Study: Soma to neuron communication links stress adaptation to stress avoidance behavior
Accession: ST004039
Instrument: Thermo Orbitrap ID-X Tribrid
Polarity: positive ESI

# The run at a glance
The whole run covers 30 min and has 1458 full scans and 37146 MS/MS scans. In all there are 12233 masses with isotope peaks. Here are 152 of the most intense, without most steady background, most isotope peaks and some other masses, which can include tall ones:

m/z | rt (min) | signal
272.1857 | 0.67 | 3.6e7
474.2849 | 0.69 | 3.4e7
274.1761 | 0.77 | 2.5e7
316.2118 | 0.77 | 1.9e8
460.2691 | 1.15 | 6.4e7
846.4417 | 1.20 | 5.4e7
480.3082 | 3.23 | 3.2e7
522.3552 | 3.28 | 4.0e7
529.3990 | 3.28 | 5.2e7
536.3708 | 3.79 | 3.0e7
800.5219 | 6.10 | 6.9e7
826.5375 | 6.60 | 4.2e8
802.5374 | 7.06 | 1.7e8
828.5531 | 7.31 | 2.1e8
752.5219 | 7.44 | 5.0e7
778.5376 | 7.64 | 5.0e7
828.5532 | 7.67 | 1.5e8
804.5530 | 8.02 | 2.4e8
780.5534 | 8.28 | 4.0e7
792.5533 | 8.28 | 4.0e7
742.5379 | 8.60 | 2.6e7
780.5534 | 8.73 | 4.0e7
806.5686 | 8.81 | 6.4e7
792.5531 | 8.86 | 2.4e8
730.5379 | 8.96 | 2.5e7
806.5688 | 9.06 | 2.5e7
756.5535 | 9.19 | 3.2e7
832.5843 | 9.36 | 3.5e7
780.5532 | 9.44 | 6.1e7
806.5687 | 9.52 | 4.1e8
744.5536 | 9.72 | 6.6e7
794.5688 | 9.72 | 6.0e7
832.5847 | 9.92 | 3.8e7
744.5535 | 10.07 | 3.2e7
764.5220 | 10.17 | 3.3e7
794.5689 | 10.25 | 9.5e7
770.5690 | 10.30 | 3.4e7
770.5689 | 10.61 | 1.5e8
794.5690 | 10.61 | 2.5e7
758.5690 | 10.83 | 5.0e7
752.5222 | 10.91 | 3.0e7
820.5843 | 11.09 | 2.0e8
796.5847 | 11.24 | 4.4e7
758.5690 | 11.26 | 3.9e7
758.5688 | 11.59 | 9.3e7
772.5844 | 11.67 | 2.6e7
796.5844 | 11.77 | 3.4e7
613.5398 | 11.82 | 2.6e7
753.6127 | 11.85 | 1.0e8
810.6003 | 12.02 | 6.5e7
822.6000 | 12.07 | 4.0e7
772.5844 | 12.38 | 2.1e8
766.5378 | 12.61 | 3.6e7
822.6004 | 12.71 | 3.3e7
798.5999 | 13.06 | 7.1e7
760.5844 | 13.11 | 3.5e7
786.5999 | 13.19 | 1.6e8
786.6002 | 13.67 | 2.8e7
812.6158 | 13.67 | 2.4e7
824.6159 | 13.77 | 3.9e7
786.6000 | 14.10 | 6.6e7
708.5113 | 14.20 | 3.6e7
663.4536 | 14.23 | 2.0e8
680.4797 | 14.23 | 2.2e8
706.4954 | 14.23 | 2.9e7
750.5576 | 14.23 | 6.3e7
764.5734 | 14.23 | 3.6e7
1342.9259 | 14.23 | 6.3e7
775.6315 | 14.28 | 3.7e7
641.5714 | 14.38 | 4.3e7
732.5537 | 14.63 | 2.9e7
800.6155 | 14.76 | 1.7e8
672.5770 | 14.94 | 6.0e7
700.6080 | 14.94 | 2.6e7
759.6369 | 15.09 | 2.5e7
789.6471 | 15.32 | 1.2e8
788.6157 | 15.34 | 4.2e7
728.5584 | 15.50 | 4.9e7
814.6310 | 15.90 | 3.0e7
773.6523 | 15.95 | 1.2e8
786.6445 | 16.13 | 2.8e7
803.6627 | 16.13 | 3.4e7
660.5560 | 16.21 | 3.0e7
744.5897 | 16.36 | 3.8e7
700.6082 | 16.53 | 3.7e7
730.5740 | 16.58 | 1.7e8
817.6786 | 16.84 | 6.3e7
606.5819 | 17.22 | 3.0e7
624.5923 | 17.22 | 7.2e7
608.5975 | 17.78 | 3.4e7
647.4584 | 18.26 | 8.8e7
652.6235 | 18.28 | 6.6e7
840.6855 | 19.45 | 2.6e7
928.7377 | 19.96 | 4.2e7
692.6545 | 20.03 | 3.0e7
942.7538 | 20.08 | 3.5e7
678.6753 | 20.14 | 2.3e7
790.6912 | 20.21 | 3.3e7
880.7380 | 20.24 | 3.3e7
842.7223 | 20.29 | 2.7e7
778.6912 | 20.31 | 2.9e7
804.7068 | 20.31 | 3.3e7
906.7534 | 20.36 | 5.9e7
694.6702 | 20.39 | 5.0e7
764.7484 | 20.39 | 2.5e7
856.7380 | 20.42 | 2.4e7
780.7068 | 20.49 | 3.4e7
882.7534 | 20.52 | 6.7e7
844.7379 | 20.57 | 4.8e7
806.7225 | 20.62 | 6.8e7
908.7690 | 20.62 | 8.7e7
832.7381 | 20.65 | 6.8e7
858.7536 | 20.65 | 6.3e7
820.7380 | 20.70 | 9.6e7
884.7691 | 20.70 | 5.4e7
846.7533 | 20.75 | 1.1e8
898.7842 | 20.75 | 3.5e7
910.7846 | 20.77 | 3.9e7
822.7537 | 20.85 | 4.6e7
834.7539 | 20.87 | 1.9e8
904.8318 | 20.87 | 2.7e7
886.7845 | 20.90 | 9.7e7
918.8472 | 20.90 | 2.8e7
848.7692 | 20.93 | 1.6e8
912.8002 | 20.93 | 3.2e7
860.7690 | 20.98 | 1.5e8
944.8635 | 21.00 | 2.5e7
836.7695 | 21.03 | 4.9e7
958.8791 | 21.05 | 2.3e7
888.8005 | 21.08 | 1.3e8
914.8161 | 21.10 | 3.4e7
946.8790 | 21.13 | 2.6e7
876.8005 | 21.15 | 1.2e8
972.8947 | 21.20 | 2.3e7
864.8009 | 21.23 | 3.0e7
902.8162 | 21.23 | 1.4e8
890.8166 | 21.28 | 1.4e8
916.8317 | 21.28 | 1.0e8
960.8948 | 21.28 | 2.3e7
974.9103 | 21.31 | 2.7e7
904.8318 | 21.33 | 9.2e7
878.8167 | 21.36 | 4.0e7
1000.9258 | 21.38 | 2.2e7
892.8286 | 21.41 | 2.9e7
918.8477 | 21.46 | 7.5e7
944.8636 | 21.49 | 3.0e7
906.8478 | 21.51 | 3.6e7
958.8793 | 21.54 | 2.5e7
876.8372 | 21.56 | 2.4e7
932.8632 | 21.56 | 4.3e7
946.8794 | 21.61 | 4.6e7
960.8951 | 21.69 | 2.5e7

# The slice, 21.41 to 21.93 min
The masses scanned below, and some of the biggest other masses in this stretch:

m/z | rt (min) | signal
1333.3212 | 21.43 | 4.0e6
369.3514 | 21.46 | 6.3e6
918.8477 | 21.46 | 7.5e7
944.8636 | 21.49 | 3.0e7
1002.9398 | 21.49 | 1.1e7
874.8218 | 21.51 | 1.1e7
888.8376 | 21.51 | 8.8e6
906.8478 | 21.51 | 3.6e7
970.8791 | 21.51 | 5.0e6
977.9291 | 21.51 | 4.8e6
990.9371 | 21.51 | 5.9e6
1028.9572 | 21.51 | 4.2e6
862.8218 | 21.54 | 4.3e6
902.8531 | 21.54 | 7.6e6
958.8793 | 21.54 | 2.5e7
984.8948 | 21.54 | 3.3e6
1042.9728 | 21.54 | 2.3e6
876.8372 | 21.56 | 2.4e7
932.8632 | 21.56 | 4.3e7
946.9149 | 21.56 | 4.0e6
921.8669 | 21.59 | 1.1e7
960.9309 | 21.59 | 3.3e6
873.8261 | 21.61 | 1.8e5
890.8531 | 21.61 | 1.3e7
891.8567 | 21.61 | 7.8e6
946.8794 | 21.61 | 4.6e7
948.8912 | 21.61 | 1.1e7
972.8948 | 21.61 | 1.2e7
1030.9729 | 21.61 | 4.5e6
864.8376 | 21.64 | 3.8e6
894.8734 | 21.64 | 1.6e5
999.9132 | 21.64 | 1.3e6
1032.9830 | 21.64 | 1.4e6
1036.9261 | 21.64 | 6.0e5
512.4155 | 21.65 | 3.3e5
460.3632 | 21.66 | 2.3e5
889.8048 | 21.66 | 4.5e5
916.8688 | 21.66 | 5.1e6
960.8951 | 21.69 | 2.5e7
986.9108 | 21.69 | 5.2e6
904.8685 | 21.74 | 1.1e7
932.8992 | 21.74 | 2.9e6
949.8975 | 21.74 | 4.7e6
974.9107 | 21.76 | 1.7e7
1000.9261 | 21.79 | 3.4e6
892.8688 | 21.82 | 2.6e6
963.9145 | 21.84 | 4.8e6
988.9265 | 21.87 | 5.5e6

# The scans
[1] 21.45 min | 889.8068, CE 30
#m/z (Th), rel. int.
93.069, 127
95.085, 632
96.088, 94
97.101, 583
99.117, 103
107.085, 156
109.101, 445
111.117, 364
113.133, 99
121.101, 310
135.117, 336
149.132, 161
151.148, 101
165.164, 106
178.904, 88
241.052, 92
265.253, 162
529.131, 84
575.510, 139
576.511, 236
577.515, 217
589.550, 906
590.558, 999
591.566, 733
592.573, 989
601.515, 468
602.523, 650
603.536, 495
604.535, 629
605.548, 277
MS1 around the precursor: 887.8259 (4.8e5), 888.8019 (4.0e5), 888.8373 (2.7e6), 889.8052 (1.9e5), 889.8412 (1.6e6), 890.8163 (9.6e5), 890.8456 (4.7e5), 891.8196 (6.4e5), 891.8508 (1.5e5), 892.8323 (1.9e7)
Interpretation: Composition C56H106NO6+; not identified further. What was isolated is the M+1 isotope of that ion. The spectrum may be mixed.

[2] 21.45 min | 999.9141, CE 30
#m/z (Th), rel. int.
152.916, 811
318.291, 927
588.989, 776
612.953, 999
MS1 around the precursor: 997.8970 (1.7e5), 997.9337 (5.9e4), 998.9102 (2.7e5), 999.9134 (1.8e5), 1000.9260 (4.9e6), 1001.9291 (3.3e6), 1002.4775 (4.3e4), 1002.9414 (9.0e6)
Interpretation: Tentative composition C64H120NO6+. What was isolated is the M+1 isotope of that ion.

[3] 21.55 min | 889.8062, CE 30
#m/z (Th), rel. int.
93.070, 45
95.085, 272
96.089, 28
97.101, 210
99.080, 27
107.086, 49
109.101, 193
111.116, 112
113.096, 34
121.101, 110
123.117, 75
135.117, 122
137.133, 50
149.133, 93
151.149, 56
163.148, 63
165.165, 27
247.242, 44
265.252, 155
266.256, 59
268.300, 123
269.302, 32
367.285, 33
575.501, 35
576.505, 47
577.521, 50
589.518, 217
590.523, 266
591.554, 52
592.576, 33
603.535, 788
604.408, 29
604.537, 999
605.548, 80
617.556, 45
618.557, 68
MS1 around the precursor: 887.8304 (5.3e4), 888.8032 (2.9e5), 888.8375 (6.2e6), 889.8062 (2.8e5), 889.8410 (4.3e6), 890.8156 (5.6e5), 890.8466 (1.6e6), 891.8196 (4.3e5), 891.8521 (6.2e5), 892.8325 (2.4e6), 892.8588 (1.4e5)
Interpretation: Tentative composition C56H106NO6+. Confidence 0.89. Class: Glycerolipids. What was isolated is the M+1 isotope of that ion. The spectrum may be mixed.

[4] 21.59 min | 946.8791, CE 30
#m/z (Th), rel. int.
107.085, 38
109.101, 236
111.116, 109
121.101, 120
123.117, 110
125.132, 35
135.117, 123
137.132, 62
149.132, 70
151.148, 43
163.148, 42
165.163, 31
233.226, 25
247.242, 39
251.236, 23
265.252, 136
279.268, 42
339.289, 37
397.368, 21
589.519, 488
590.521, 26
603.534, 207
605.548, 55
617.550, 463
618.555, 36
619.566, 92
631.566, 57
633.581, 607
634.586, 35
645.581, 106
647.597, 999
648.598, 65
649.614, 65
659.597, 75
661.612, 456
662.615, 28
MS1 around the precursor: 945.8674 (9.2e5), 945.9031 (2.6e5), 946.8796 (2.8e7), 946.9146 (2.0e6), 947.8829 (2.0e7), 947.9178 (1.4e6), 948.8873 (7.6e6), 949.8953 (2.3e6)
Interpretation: Level 3: TG 57:2 | C60H112O6 | [M+NH4]+.
Peak assignments: 661.612 = C43H81O4+ | 659.597 = C43H79O4+ | 647.597 = C42H79O4+ | 645.581 = C42H77O4+ | 633.581 = C41H77O4+ | 631.566 = C41H75O4+ | 619.566 = C40H75O4+ | 617.550 = C40H73O4+ | 605.548 = C39H73O4+ | 603.534 = C39H71O4+ | 589.519 = C38H69O4+ | 279.268 = C19H35O+ | 265.252 = C18H33O+ | 163.148 = C12H19+ | 151.148 = C11H19+ | 149.132 = C11H17+ | 137.132 = C10H17+ | 135.117 = C10H15+ | 123.117 = C9H15+ | 121.101 = C9H13+ | 111.116 = C8H15+ | 109.101 = C8H13+

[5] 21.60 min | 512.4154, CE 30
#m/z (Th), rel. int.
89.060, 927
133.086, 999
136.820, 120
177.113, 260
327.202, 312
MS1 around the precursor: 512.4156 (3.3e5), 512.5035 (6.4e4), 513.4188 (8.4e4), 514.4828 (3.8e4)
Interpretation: Likely formula C26H54O8 ([M+NH4]+, ion C26H58NO8+). Confidence 0.96. Class: Organooxygen compounds.
Peak assignments: 133.086 = C6H13O3+ | 89.060 = C4H9O2+

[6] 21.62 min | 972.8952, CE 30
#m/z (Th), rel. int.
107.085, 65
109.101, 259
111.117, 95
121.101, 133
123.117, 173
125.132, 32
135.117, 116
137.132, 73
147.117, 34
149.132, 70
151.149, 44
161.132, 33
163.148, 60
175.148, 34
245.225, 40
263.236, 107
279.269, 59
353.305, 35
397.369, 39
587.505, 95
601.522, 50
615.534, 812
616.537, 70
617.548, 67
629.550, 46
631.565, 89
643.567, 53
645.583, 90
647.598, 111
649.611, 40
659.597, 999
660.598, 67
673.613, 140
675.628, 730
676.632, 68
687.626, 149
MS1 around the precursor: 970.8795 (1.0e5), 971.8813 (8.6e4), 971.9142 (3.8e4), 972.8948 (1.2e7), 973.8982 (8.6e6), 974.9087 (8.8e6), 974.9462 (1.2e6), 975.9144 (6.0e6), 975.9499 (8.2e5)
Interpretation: Level 3: TG 59:3 | C62H114O6 | [M+NH4]+.
Peak assignments: 687.626 = C45H83O4+ | 675.628 = C44H83O4+ | 673.613 = C44H81O4+ | 659.597 = C43H79O4+ | 649.611 = C42H81O4+ | 631.565 = C41H75O4+ | 629.550 = C41H73O4+ | 617.548 = C40H73O4+ | 615.534 = C40H71O4+ | 279.269 = C19H35O+ | 263.236 = C18H31O+ | 245.225 = C18H29+ | 163.148 = C12H19+ | 151.149 = C11H19+ | 149.132 = C11H17+ | 137.132 = C10H17+ | 135.117 = C10H15+ | 123.117 = C9H15+ | 121.101 = C9H13+ | 111.117 = C8H15+ | 109.101 = C8H13+ | 107.085 = C8H11+

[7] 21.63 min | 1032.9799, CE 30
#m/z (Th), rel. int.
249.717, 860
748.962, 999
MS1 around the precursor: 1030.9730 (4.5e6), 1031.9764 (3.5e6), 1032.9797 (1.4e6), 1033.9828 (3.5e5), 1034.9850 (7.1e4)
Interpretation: Tentative composition C66H128NO6+. What was isolated is the M+2 isotope of that ion.

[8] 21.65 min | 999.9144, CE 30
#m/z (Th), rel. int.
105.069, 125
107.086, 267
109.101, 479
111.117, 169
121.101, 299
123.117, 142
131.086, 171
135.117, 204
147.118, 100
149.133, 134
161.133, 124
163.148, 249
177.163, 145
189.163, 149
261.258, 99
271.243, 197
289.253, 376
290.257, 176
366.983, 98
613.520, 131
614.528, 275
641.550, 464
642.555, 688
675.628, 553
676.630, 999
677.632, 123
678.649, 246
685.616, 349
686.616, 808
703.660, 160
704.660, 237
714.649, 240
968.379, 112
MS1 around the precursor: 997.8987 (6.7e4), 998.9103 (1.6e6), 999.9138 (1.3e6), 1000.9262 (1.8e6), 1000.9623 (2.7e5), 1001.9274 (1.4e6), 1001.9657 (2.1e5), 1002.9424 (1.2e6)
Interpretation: Composition C64H120NO6+; not identified further. Confidence 0.97. Class: Glycerolipids. What was isolated is the M+1 isotope of that ion.

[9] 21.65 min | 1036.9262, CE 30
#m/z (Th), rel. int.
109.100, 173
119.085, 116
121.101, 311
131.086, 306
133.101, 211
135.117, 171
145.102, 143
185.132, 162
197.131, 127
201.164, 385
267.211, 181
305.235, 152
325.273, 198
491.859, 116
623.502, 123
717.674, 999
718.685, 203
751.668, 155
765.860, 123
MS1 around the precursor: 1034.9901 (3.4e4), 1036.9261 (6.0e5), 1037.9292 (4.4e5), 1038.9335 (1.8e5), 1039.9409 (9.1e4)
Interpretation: Composition C67H122NO6+; not identified further. Confidence 0.98. Class: Glycerolipids.
Peak assignments: 718.685 = C50H88NO+ | 717.674 = C47H89O4+ | 623.502 = C41H67O4+ | 325.273 = C20H37O3+ | 267.211 = C20H27+ | 201.164 = C15H21+ | 197.131 = C15H17+ | 185.132 = C14H17+ | 145.102 = C11H13+ | 135.117 = C10H15+ | 133.101 = C10H13+ | 131.086 = C10H11+ | 121.101 = C9H13+ | 119.085 = C9H11+ | 109.100 = C8H13+

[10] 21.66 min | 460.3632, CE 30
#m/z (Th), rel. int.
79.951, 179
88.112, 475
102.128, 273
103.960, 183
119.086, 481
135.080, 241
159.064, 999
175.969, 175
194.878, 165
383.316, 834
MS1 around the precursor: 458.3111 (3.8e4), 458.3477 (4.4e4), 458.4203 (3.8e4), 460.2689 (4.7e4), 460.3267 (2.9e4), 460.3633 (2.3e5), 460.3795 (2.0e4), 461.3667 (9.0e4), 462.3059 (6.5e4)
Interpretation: Composition C25H50NO6+; not identified further. Confidence 0.96.
Peak assignments: 159.064 = C7H11O4+ | 135.080 = C9H11O+ | 119.086 = C9H11+

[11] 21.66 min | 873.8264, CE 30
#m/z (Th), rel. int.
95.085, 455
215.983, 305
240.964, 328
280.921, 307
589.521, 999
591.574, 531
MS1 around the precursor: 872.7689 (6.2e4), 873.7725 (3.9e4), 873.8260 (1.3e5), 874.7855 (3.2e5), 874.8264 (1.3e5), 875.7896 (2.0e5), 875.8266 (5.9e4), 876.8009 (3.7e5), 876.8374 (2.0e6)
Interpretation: Tentative composition C57H109O5+.

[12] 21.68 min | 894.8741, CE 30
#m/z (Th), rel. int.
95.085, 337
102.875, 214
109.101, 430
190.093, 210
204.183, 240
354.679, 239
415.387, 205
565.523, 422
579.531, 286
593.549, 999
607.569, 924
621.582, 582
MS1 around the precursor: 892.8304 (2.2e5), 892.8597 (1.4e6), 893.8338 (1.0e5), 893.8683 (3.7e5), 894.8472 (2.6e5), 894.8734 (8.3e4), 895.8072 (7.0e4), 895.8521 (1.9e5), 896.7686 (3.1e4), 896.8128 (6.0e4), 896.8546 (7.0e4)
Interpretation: Tentative composition C57H114NO5+. What was isolated is the M+2 isotope of that ion. The spectrum may be mixed.

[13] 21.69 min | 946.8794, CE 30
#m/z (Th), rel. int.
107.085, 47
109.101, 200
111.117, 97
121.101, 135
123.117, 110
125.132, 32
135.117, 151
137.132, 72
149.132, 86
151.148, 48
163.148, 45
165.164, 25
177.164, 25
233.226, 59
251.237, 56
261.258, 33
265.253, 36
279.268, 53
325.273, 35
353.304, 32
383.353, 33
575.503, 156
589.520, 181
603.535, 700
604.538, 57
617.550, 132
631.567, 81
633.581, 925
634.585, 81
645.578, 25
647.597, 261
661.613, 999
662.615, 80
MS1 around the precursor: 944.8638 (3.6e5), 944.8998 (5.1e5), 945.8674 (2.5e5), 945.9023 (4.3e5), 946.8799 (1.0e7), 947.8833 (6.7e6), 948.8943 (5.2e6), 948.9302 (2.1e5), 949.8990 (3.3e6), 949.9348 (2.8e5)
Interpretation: triacylglycerol; TG 57:2; C60H112O6; [M+NH4]+.
Peak assignments: 661.613 = C43H81O4+ | 647.597 = C42H79O4+ | 633.581 = C41H77O4+ | 617.550 = C40H73O4+ | 603.535 = C39H71O4+ | 589.520 = C38H69O4+ | 575.503 = C37H67O4+ | 279.268 = C19H35O+ | 251.237 = C17H31O+ | 233.226 = C17H29+ | 163.148 = C12H19+ | 151.148 = C11H19+ | 149.132 = C11H17+ | 137.132 = C10H17+ | 135.117 = C10H15+ | 123.117 = C9H15+ | 121.101 = C9H13+ | 111.117 = C8H15+ | 109.101 = C8H13+ | 107.085 = C8H11+

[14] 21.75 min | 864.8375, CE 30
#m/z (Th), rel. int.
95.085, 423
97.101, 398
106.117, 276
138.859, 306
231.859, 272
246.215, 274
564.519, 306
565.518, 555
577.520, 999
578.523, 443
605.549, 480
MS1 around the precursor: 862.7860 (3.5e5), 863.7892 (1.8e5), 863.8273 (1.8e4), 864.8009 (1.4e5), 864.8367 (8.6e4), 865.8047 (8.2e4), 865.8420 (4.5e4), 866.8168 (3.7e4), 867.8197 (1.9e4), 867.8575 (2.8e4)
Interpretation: Tentative composition C55H110NO5+. Much of the strong signal is not assigned to this ion. The spectrum may be mixed.

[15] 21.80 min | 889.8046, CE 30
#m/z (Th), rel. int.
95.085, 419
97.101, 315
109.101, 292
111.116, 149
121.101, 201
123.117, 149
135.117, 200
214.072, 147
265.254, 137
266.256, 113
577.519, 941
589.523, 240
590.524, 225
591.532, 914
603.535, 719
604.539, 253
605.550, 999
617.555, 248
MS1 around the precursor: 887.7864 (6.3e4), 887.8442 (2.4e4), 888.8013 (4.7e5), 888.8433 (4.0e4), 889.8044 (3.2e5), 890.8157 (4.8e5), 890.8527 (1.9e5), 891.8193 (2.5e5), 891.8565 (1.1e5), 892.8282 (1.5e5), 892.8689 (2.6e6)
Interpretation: Tentative composition C56H106NO6+.

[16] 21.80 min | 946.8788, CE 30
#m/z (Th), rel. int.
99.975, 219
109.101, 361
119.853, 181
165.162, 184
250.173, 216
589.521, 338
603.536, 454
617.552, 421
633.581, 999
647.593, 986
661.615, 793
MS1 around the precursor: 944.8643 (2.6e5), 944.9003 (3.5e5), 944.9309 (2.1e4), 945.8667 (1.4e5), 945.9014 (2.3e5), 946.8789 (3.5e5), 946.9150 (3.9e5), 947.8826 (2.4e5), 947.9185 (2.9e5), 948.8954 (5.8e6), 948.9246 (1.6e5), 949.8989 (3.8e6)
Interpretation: Likely formula C60H112O6 ([M+NH4]+, ion C60H116NO6+). The spectrum may be mixed.

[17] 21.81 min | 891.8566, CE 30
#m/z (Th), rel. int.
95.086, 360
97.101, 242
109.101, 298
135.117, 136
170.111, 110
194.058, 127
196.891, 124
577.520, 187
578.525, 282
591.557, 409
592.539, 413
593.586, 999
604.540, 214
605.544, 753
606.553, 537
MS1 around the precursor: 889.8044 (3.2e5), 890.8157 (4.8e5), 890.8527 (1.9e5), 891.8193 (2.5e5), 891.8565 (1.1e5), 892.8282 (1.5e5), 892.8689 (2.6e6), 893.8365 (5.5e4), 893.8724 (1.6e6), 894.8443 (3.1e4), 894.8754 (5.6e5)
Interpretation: Tentative composition C57H112NO5+. What was isolated is the M+1 isotope of that ion. Confidence 0.90. The spectrum may be mixed.

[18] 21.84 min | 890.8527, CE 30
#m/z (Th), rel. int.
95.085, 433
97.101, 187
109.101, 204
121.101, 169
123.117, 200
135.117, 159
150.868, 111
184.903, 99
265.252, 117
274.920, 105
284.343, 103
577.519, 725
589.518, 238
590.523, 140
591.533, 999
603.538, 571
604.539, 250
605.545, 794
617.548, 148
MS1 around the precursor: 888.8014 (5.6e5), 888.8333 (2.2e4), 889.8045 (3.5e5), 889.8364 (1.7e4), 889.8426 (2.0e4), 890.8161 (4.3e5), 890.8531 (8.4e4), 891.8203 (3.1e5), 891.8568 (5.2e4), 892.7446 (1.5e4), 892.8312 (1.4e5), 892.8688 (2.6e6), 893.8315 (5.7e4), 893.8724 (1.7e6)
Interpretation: Tentative composition C57H112NO5+. The spectrum may be mixed.
Peak assignments: 591.533 = C38H71O4+ | 577.519 = C37H69O4+ | 265.252 = C18H33O+ | 135.117 = C10H15+ | 123.117 = C9H15+ | 121.101 = C9H13+ | 109.101 = C8H13+ | 97.101 = C7H13+ | 95.085 = C7H11+

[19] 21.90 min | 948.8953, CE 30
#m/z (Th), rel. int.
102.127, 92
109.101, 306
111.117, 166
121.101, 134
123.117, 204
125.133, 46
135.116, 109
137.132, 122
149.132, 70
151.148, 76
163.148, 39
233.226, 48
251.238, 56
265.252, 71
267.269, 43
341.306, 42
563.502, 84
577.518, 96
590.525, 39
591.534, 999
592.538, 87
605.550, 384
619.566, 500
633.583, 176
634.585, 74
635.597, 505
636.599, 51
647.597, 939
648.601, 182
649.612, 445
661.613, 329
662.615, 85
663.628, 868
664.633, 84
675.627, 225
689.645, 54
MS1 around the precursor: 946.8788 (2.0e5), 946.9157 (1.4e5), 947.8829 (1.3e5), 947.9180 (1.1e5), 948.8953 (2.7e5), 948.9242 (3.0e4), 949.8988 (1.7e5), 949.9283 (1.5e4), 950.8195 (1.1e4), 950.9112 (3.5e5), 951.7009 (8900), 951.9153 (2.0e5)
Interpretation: [M+NH4]+ of TG 57:1, C60H114O6 (rule-based lipid annotation).
Peak assignments: 675.627 = C44H83O4+ | 663.628 = C43H83O4+ | 661.613 = C43H81O4+ | 649.612 = C42H81O4+ | 647.597 = C42H79O4+ | 635.597 = C41H79O4+ | 619.566 = C40H75O4+ | 605.550 = C39H73O4+ | 591.534 = C38H71O4+ | 577.518 = C37H69O4+ | 563.502 = C36H67O4+ | 265.252 = C18H33O+ | 233.226 = C17H29+ | 151.148 = C11H19+ | 149.132 = C11H17+ | 137.132 = C10H17+ | 135.116 = C10H15+ | 125.133 = C9H17+ | 123.117 = C9H15+ | 121.101 = C9H13+ | 111.117 = C8H15+ | 109.101 = C8H13+ | 102.127 = C6H16N+

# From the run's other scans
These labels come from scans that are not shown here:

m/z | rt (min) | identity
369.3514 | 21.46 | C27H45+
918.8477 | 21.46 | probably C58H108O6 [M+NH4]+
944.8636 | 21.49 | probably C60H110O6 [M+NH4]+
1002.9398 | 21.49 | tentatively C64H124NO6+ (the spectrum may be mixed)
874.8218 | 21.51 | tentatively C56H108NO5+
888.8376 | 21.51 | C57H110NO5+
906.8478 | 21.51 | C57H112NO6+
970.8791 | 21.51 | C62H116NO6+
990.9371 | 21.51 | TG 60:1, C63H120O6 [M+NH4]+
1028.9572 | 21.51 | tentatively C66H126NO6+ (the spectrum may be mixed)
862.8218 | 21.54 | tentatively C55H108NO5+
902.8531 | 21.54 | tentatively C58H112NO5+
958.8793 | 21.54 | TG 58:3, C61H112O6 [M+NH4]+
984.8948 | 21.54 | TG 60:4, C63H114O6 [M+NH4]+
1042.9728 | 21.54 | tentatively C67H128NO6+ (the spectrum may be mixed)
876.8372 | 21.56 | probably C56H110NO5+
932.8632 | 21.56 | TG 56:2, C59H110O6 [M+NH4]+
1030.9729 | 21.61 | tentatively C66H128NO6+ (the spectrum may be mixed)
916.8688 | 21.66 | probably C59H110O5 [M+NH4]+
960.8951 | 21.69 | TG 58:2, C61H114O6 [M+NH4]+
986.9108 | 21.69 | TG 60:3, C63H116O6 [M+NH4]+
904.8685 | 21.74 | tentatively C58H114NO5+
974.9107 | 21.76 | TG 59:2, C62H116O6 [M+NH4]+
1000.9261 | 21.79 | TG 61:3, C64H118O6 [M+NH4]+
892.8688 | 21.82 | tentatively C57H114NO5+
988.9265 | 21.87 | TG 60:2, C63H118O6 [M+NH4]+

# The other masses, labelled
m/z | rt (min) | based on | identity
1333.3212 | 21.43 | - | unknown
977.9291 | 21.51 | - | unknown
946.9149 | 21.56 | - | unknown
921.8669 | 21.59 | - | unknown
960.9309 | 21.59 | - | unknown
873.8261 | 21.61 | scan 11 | tentatively C57H109O5+
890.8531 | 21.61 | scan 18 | tentatively C57H112NO5+ (the spectrum may be mixed)
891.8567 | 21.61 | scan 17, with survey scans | probably an isotope peak of 890.8531
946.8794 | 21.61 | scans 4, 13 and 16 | TG 57:2, C60H112O6 [M+NH4]+
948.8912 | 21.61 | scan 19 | TG 57:1, C60H114O6 [M+NH4]+
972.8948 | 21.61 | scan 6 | TG 59:3, C62H114O6 [M+NH4]+
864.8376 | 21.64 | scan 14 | tentatively C55H110NO5+ (the spectrum may be mixed)
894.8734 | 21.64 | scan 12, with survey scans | probably an isotope peak of 890.8531
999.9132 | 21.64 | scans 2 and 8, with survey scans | probably an isotope peak of 998.9105
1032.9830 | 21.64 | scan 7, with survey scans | probably an isotope peak of 1030.9729
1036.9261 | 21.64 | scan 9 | C67H122NO6+
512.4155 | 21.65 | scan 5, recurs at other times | probably C26H54O8 [M+NH4]+ (perhaps background, or a peak's tail)
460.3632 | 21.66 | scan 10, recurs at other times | C25H50NO6+ (perhaps background, or a peak's tail)
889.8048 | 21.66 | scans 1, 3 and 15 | perhaps an isotope peak of C56H106NO6+
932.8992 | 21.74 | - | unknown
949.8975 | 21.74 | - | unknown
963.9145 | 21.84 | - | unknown